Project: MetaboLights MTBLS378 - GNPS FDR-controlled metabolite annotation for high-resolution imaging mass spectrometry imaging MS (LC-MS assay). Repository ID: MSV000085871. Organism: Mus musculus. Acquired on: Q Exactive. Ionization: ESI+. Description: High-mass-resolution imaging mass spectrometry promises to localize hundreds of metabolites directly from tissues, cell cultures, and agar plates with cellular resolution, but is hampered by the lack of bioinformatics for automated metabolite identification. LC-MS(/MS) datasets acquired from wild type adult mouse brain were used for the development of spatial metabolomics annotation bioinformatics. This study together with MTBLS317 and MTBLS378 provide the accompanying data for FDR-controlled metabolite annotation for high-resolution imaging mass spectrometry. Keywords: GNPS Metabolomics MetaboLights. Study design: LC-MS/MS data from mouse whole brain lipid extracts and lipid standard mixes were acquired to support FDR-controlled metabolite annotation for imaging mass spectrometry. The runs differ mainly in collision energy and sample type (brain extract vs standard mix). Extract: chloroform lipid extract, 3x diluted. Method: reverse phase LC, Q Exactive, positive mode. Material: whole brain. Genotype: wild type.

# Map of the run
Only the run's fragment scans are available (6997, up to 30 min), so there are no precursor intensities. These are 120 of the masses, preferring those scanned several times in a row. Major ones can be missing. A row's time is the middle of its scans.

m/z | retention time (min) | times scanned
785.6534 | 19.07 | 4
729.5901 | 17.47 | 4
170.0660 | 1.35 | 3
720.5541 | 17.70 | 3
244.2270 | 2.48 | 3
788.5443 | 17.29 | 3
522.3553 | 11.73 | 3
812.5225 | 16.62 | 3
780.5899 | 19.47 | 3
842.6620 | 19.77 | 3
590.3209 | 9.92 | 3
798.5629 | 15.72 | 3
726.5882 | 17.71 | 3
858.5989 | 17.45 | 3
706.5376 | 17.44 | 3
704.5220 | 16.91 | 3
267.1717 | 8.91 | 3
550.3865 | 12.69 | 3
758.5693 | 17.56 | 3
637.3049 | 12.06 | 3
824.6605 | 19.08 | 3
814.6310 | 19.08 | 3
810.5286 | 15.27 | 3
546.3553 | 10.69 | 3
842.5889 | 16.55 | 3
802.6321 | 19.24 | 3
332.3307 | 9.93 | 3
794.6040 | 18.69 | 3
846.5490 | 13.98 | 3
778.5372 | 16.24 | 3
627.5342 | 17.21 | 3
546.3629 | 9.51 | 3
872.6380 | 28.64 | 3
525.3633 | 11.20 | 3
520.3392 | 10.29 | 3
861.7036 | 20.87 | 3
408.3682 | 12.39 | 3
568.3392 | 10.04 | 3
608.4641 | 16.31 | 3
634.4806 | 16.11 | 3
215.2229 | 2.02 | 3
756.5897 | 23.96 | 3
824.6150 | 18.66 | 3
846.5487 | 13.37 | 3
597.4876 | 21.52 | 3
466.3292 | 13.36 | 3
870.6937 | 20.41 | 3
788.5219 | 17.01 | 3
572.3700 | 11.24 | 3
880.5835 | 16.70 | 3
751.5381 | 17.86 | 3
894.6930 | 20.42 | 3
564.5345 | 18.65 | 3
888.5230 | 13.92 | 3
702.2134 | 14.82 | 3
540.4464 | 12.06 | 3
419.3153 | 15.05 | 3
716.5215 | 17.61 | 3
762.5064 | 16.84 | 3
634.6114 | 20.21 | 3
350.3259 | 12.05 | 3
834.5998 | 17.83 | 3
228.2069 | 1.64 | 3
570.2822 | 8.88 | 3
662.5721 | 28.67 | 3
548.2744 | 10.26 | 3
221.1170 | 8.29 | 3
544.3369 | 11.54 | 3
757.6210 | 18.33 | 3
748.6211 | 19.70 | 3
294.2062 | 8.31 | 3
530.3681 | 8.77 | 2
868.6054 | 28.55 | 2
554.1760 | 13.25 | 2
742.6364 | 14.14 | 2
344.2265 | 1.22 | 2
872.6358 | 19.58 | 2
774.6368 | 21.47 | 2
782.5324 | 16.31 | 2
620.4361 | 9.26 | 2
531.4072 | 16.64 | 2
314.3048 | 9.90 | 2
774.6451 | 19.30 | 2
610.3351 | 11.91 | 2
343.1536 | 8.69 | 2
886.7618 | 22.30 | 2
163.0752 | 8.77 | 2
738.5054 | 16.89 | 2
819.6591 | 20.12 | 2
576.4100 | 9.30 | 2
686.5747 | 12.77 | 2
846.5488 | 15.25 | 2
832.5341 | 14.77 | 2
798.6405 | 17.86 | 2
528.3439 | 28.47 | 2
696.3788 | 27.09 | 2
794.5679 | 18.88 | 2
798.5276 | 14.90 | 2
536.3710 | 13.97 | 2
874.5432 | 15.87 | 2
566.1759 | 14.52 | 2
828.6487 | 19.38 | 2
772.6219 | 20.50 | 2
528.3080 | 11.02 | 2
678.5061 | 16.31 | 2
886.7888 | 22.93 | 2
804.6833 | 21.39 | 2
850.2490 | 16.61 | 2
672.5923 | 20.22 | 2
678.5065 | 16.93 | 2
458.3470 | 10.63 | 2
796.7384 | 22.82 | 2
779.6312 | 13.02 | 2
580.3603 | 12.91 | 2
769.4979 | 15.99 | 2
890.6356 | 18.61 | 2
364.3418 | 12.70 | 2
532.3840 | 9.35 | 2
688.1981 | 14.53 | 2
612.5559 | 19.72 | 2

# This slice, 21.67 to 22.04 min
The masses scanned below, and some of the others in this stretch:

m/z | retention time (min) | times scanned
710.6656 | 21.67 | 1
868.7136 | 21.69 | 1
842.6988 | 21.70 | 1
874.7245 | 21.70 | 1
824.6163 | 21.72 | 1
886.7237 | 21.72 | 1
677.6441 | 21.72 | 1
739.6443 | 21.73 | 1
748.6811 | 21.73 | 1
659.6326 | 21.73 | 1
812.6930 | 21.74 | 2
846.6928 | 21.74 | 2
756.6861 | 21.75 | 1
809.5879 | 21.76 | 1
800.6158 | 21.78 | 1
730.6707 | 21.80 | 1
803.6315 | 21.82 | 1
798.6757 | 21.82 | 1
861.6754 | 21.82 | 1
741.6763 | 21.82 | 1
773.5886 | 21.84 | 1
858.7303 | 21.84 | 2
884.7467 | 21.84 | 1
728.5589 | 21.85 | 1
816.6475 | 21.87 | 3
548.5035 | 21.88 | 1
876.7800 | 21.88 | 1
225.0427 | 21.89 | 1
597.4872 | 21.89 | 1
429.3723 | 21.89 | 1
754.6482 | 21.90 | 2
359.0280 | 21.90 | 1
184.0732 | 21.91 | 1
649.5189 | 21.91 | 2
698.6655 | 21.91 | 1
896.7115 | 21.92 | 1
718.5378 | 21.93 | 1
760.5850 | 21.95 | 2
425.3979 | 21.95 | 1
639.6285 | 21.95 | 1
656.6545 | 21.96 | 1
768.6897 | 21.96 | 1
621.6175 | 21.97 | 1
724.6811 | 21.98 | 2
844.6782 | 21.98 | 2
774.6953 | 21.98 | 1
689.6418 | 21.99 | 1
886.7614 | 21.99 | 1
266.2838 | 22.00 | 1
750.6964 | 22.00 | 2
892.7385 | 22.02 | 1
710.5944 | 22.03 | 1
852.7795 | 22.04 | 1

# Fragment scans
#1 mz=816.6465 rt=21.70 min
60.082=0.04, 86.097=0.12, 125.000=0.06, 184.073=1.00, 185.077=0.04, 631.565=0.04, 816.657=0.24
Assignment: phosphatidylcholine; PC 38:1; C46H90NO8P; [M+H]+. Sum composition; the individual chains are not resolved.
Fragment ions: 816.657: precursor; 125.000: C2H6O4P+; 86.097: C5H12N+

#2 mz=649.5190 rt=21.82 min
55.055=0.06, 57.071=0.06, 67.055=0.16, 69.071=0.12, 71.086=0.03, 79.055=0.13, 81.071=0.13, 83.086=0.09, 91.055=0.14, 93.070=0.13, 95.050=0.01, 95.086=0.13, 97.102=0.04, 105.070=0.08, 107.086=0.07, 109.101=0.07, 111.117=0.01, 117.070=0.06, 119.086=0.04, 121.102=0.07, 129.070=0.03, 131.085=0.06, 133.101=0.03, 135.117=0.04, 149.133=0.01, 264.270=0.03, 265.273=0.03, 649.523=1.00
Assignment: C43H69O4+; most likely C43H70O5 as [M+H-H2O]+. No structure assigned. Estimated probability 0.88.
Fragment ions: 649.523: precursor; 149.133: C11H17+; 135.117: C10H15+; 133.101: C10H13+; 131.085: C10H11+; 129.070: C10H9+; 121.102: C9H13+; 119.086: C9H11+; 117.070: C9H9+; 111.117: C8H15+; 109.101: C8H13+; 107.086: C8H11+; 105.070: C8H9+; 97.102: C7H13+; 95.086: C7H11+; 95.050: C6H7O+; 93.070: C7H9+; 91.055: C7H7+; 83.086: C6H11+; 81.071: C6H9+; 79.055: C6H7+; 71.086: C5H11+; 69.071: C5H9+; 67.055: C5H7+; 57.071: C4H9+; 55.055: C4H7+

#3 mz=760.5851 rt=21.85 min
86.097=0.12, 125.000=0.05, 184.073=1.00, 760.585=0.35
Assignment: PC 34:1, C42H82NO8P, [M+H]+; phosphatidylcholine by its class-specific fragments. Sum composition; the individual chains are not resolved.
Fragment ions: 760.585: precursor; 125.000: C2H6O4P+; 86.097: C5H12N+

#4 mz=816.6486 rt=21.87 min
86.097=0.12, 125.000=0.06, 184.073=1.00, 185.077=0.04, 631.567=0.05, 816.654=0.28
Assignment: [M+H]+ of PC 38:1, C46H90NO8P (rule-based lipid annotation). Only the total of carbons and double bonds is known.
Fragment ions: 816.654: precursor; 631.567: C41H75O4+; 125.000: C2H6O4P+; 86.097: C5H12N+

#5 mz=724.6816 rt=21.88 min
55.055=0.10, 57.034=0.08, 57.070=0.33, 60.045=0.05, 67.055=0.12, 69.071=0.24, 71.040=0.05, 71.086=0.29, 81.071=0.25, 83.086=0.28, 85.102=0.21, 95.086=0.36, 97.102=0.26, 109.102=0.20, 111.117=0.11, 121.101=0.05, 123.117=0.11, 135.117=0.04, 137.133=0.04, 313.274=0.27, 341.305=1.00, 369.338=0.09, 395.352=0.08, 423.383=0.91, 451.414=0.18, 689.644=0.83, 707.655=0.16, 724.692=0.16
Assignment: diacylglycerol; DG 18:0_24:1; C45H86O5; [M+NH4]+.
Fragment ions: 724.692: precursor; 707.655: C45H87O5+ (NH3 lost); 689.644: C45H85O4+ (H2O + NH3 lost); 423.383: C27H51O3+; 395.352: C25H47O3+; 369.338: C23H45O3+; 341.305: C21H41O3+; 123.117: C9H15+; 121.101: C9H13+; 111.117: C8H15+; 109.102: C8H13+; 97.102: C7H13+; 95.086: C7H11+; 85.102: C6H13+; 83.086: C6H11+; 81.071: C6H9+; 71.086: C5H11+; 69.071: C5H9+; 67.055: C5H7+; 60.045: C2H6NO+; 57.070: C4H9+; 57.034: C3H5O+; 55.055: C4H7+

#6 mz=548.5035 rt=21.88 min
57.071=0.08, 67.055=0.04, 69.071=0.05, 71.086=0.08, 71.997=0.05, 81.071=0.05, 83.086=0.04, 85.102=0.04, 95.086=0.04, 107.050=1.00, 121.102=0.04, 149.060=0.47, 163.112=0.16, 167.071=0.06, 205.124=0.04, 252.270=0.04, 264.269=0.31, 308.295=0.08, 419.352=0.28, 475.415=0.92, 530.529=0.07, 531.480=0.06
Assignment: The ion is C35H66NO3+. Estimated probability 1.00.
Fragment ions: 531.480: C35H63O3+ (NH3 lost); 475.415: C31H55O3+ (C4H11N lost); 419.352: C27H47O3+ (C8H19N lost); 308.295: C20H38NO+; 264.269: C18H34N+; 252.270: C17H34N+; 205.124: C13H17O2+; 167.071: C9H11O3+; 163.112: C11H15O+; 149.060: C9H9O2+; 121.102: C9H13+; 107.050: C7H7O+; 95.086: C7H11+; 81.071: C6H9+; 71.086: C5H11+; 69.071: C5H9+; 67.055: C5H7+; 57.071: C4H9+

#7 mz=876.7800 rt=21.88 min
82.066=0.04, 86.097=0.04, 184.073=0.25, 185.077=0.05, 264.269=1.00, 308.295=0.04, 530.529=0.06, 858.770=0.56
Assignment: C58H102NO4+; most likely C58H101NO4 as [M+H]+. No structure assigned. Estimated probability 0.81.
Ranked candidates for C58H101NO4 [M+H]+: CCC=CCC=CCC=CCC=CCC=CCC=CCCC(=O)OCC(NC(=O)CCCCCCCCCCCCCCCCC)C(O)C=CCCCCCCCCCCCCC (in silico) (16%); other (84%)
Fragment ions: 858.770: C58H100NO3+ (H2O lost); 264.269: C18H34N+

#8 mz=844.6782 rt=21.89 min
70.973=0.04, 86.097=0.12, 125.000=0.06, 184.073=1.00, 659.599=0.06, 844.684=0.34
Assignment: Level 3: PC 40:1 | C48H94NO8P | [M+H]+.
Fragment ions: 844.684: precursor; 659.599: C43H79O4+; 125.000: C2H6O4P+; 86.097: C5H12N+

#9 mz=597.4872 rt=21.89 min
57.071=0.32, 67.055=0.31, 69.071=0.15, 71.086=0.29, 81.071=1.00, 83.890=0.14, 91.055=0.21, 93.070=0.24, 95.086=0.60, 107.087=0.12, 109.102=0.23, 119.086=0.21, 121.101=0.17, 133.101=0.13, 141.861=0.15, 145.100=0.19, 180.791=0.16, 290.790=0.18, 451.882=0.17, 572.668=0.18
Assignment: Tentative composition C39H65O4+. A better scan would help confirm this. Estimated probability 0.88.
Fragment ions: 133.101: C10H13+; 121.101: C9H13+; 119.086: C9H11+; 109.102: C8H13+; 95.086: C7H11+; 93.070: C7H9+; 91.055: C7H7+; 81.071: C6H9+; 71.086: C5H11+; 69.071: C5H9+; 67.055: C5H7+; 57.071: C4H9+

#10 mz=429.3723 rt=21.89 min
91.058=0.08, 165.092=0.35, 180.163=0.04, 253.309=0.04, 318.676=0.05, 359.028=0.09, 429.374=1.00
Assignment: Tentative composition C29H49O2+. Estimated probability 0.81.
Fragment ions: 429.374: precursor; 165.092: C10H13O2+

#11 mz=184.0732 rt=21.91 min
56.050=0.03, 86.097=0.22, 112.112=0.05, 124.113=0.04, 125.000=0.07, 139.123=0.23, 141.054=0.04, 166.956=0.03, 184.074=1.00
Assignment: The ion is C5H15NO4P+. Possibly formed in the source.

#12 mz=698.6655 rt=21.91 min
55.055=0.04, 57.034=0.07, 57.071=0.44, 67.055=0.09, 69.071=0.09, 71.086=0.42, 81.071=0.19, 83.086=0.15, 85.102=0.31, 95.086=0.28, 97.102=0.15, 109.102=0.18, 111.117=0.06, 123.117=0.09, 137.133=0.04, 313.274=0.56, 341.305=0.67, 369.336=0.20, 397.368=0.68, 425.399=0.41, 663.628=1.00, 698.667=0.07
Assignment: Fragments are those of a diacylglycerol. Mass fits DG 40:0, C43H84O5, as [M+NH4]+.
Fragment ions: 698.667: precursor; 663.628: C43H83O4+ (H2O + NH3 lost); 425.399: C27H53O3+; 397.368: C25H49O3+; 123.117: C9H15+; 111.117: C8H15+; 109.102: C8H13+; 97.102: C7H13+; 95.086: C7H11+; 85.102: C6H13+; 83.086: C6H11+; 81.071: C6H9+; 71.086: C5H11+; 69.071: C5H9+; 67.055: C5H7+; 57.071: C4H9+; 57.034: C3H5O+; 55.055: C4H7+

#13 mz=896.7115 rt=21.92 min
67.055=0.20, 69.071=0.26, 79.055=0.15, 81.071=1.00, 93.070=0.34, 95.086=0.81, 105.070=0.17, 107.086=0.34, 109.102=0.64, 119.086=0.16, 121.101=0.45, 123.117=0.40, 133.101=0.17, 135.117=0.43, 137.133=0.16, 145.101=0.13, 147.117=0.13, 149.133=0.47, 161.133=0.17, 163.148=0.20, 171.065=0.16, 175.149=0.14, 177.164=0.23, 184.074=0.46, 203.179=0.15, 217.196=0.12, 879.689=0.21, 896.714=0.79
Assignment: Losses from the precursor: NH3 to 879.689. Fragments with one fitting formula: 163.148 C12H19+, 161.133 C12H17+, 149.133 C11H17+, 147.117 C11H15+, 145.101 C11H13+, 137.133 C10H17+, 135.117 C10H15+, 133.101 C10H13+, 123.117 C9H15+, 121.101 C9H13+, 119.086 C9H11+, 109.102 C8H13+, 107.086 C8H11+, 105.070 C8H9+, 95.086 C7H11+, 93.070 C7H9+, 81.071 C6H9+, 79.055 C6H7+, 69.071 C5H9+, 67.055 C5H7+.

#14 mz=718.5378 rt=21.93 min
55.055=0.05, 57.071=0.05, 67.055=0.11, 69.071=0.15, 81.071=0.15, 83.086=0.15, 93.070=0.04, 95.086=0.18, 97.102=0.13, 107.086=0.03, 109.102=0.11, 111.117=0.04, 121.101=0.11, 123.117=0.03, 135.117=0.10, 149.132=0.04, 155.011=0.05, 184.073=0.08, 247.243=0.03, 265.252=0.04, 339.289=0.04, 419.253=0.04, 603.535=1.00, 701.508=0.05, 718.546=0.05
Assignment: The ion is C39H77NO8P+. Estimated probability 0.99. Likely class: Glycerophospholipids.
Fragment ions: 718.546: precursor; 339.289: C21H39O3+; 155.011: C3H8O5P+; 149.132: C11H17+; 135.117: C10H15+; 121.101: C9H13+; 111.117: C8H15+; 109.102: C8H13+; 97.102: C7H13+; 95.086: C7H11+; 93.070: C7H9+; 83.086: C6H11+; 81.071: C6H9+; 69.071: C5H9+; 67.055: C5H7+; 57.071: C4H9+; 55.055: C4H7+

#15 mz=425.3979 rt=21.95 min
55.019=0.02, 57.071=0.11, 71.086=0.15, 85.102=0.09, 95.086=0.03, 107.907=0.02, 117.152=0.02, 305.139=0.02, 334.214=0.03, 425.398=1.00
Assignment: Tentative composition C27H53O3+. Estimated probability 0.63.
Fragment ions: 425.398: precursor; 95.086: C7H11+; 85.102: C6H13+; 71.086: C5H11+; 57.071: C4H9+; 55.019: C3H3O+

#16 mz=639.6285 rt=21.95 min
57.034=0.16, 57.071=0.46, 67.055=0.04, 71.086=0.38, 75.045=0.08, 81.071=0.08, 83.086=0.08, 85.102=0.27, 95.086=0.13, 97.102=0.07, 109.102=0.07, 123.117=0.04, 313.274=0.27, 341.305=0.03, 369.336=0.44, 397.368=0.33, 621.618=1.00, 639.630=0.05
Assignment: The ion is C41H83O4+.

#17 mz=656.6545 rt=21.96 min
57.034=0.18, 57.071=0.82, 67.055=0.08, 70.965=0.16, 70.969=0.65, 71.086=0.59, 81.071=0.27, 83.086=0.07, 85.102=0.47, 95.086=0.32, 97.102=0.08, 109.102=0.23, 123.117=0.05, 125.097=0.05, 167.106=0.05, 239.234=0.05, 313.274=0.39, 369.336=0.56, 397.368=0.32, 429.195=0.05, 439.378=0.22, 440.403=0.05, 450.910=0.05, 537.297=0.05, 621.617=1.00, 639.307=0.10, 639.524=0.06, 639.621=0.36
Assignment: The ion is C41H86NO4+.

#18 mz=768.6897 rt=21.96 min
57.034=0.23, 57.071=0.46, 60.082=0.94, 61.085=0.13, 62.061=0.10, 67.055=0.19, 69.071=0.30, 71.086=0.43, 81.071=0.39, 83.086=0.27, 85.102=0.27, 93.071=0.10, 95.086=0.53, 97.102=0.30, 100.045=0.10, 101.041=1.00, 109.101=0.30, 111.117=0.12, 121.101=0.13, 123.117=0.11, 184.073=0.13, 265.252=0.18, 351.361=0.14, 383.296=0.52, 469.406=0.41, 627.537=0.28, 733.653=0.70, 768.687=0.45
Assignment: Fragments with one fitting formula: 123.117 C9H15+, 121.101 C9H13+, 111.117 C8H15+, 109.101 C8H13+, 97.102 C7H13+, 95.086 C7H11+, 93.071 C7H9+, 85.102 C6H13+, 83.086 C6H11+, 81.071 C6H9+, 71.086 C5H11+, 69.071 C5H9+, 67.055 C5H7+, 60.082 C3H10N+, 57.071 C4H9+, 57.034 C3H5O+.

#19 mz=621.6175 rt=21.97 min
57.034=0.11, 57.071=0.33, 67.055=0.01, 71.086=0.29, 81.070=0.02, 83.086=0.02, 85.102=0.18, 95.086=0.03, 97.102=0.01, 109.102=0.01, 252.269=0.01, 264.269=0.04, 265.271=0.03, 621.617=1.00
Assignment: The ion is C41H81O3+. This ion alone may not settle the call. Estimated probability 0.94.
Fragment ions: 621.617: precursor; 97.102: C7H13+; 95.086: C7H11+; 85.102: C6H13+; 83.086: C6H11+; 81.070: C6H9+; 71.086: C5H11+; 57.071: C4H9+; 57.034: C3H5O+

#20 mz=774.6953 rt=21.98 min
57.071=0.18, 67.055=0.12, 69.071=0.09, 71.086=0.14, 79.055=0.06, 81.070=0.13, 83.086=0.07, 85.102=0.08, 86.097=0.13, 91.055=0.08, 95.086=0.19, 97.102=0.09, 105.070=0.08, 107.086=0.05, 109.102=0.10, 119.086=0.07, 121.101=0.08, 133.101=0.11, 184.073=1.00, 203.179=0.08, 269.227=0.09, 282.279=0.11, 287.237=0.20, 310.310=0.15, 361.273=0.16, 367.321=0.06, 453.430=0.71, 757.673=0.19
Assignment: Losses from the precursor: NH3 to 757.673. Fragments with one fitting formula: 133.101 C10H13+, 121.101 C9H13+, 119.086 C9H11+, 109.102 C8H13+, 107.086 C8H11+, 105.070 C8H9+, 97.102 C7H13+, 95.086 C7H11+, 91.055 C7H7+, 86.097 C5H12N+, 85.102 C6H13+, 83.086 C6H11+, 81.070 C6H9+, 79.055 C6H7+, 71.086 C5H11+, 69.071 C5H9+, 67.055 C5H7+.

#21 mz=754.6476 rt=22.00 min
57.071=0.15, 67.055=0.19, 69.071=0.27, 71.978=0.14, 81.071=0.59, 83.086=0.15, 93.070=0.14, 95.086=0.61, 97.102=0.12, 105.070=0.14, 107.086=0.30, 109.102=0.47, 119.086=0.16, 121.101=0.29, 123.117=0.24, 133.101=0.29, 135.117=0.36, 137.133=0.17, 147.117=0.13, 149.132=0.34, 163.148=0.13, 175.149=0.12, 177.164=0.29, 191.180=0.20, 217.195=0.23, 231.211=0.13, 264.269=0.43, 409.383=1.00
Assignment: Tentative formulas, best first: C45H89NO5P+ 0.29; C52H84NO2+ 0.15. Fragments with one fitting formula: 163.148 C12H19+, 149.132 C11H17+, 137.133 C10H17+, 135.117 C10H15+, 133.101 C10H13+, 123.117 C9H15+, 121.101 C9H13+, 119.086 C9H11+, 109.102 C8H13+, 107.086 C8H11+, 105.070 C8H9+, 97.102 C7H13+, 95.086 C7H11+, 93.070 C7H9+, 83.086 C6H11+, 81.071 C6H9+, 69.071 C5H9+, 67.055 C5H7+.

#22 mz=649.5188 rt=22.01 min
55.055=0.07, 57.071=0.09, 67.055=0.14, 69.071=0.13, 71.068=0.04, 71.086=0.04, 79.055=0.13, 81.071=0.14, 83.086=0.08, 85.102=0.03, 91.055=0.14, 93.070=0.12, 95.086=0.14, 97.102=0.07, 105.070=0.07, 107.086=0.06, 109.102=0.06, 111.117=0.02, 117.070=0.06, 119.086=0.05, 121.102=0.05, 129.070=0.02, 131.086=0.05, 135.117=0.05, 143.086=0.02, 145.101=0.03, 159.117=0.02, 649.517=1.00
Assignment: Tentative formulas, best first: C43H69O4+ 0.70. The first would be C43H68O4 as [M+H]+. If C43H69O4+: peaks explained: 159.117 C12H15+, 145.101 C11H13+, 143.086 C11H11+, 135.117 C10H15+, 131.086 C10H11+, 129.070 C10H9+, 121.102 C9H13+, 119.086 C9H11+, 117.070 C9H9+, 111.117 C8H15+, 109.102 C8H13+, 107.086 C8H11+, 105.070 C8H9+, 97.102 C7H13+, 95.086 C7H11+, 93.070 C7H9+, 91.055 C7H7+, 85.102 C6H13+, 83.086 C6H11+, 81.071 C6H9+, 79.055 C6H7+, 71.086 C5H11+, 69.071 C5H9+, 67.055 C5H7+, 57.071 C4H9+, 55.055 C4H7+.

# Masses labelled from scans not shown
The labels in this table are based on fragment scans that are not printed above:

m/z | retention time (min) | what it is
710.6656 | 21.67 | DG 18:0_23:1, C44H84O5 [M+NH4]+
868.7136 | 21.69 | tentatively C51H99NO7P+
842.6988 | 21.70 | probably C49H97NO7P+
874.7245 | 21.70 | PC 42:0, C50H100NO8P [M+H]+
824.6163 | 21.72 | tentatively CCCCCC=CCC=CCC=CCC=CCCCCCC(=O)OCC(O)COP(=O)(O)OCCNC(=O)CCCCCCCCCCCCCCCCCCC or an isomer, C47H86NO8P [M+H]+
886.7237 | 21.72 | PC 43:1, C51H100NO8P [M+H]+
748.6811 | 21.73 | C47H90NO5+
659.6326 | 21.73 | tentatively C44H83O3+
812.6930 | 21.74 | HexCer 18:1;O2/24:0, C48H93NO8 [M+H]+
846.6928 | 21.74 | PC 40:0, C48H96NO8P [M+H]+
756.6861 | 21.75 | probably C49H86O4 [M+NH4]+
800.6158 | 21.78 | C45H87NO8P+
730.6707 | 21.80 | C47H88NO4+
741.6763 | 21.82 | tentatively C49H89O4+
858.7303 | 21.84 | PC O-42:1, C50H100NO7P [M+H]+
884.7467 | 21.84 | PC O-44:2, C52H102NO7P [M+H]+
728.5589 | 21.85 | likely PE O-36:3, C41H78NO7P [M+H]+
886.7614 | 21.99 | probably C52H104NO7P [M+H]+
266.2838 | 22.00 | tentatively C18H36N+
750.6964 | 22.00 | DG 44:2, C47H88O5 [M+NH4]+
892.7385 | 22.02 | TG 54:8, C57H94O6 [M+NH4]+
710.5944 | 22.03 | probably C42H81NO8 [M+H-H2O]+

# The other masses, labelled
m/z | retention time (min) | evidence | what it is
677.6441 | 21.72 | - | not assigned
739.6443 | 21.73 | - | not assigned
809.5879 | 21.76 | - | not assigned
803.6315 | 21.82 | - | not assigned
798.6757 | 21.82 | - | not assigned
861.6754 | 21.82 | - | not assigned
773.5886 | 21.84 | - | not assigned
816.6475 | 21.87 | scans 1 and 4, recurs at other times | PC 38:1, C46H90NO8P [M+H]+ (perhaps background, or a peak's tail)
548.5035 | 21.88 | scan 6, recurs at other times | C35H66NO3+ (perhaps background, or a peak's tail)
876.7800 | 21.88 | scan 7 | probably C58H101NO4 [M+H]+
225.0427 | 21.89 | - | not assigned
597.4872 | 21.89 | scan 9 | tentatively C39H65O4+
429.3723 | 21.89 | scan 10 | tentatively C29H49O2+
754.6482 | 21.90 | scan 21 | not assigned
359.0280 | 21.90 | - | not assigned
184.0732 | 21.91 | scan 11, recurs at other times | probably C5H15NO4P+ (perhaps background, or a peak's tail)
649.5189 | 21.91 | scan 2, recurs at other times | probably C43H70O5 [M+H-H2O]+ (perhaps background, or a peak's tail)
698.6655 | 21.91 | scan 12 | DG 40:0, C43H84O5 [M+NH4]+
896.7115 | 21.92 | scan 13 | not assigned
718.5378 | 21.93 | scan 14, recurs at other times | C39H77NO8P+ (perhaps background, or a peak's tail)
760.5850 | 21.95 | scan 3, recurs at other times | PC 34:1, C42H82NO8P [M+H]+ (perhaps background, or a peak's tail)
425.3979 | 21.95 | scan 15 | tentatively C27H53O3+
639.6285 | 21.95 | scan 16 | probably C41H83O4+
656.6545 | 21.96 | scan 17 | probably C41H86NO4+
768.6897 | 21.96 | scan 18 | not assigned
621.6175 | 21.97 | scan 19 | probably C41H81O3+
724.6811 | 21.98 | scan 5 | DG 18:0_24:1, C45H86O5 [M+NH4]+
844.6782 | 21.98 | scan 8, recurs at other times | PC 40:1, C48H94NO8P [M+H]+ (perhaps background, or a peak's tail)
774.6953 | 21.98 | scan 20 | not assigned
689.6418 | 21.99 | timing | probably [M+H-H2O]+ of the molecule that gives 724.6811 (DG 18:0_24:1)
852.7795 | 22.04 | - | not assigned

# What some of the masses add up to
- At 21.98 min, 2 masses probably come from one molecule, DG 18:0_24:1 (C45H86O5): 724.6811 [M+NH4]+ and 689.6418 [M+H-H2O]+.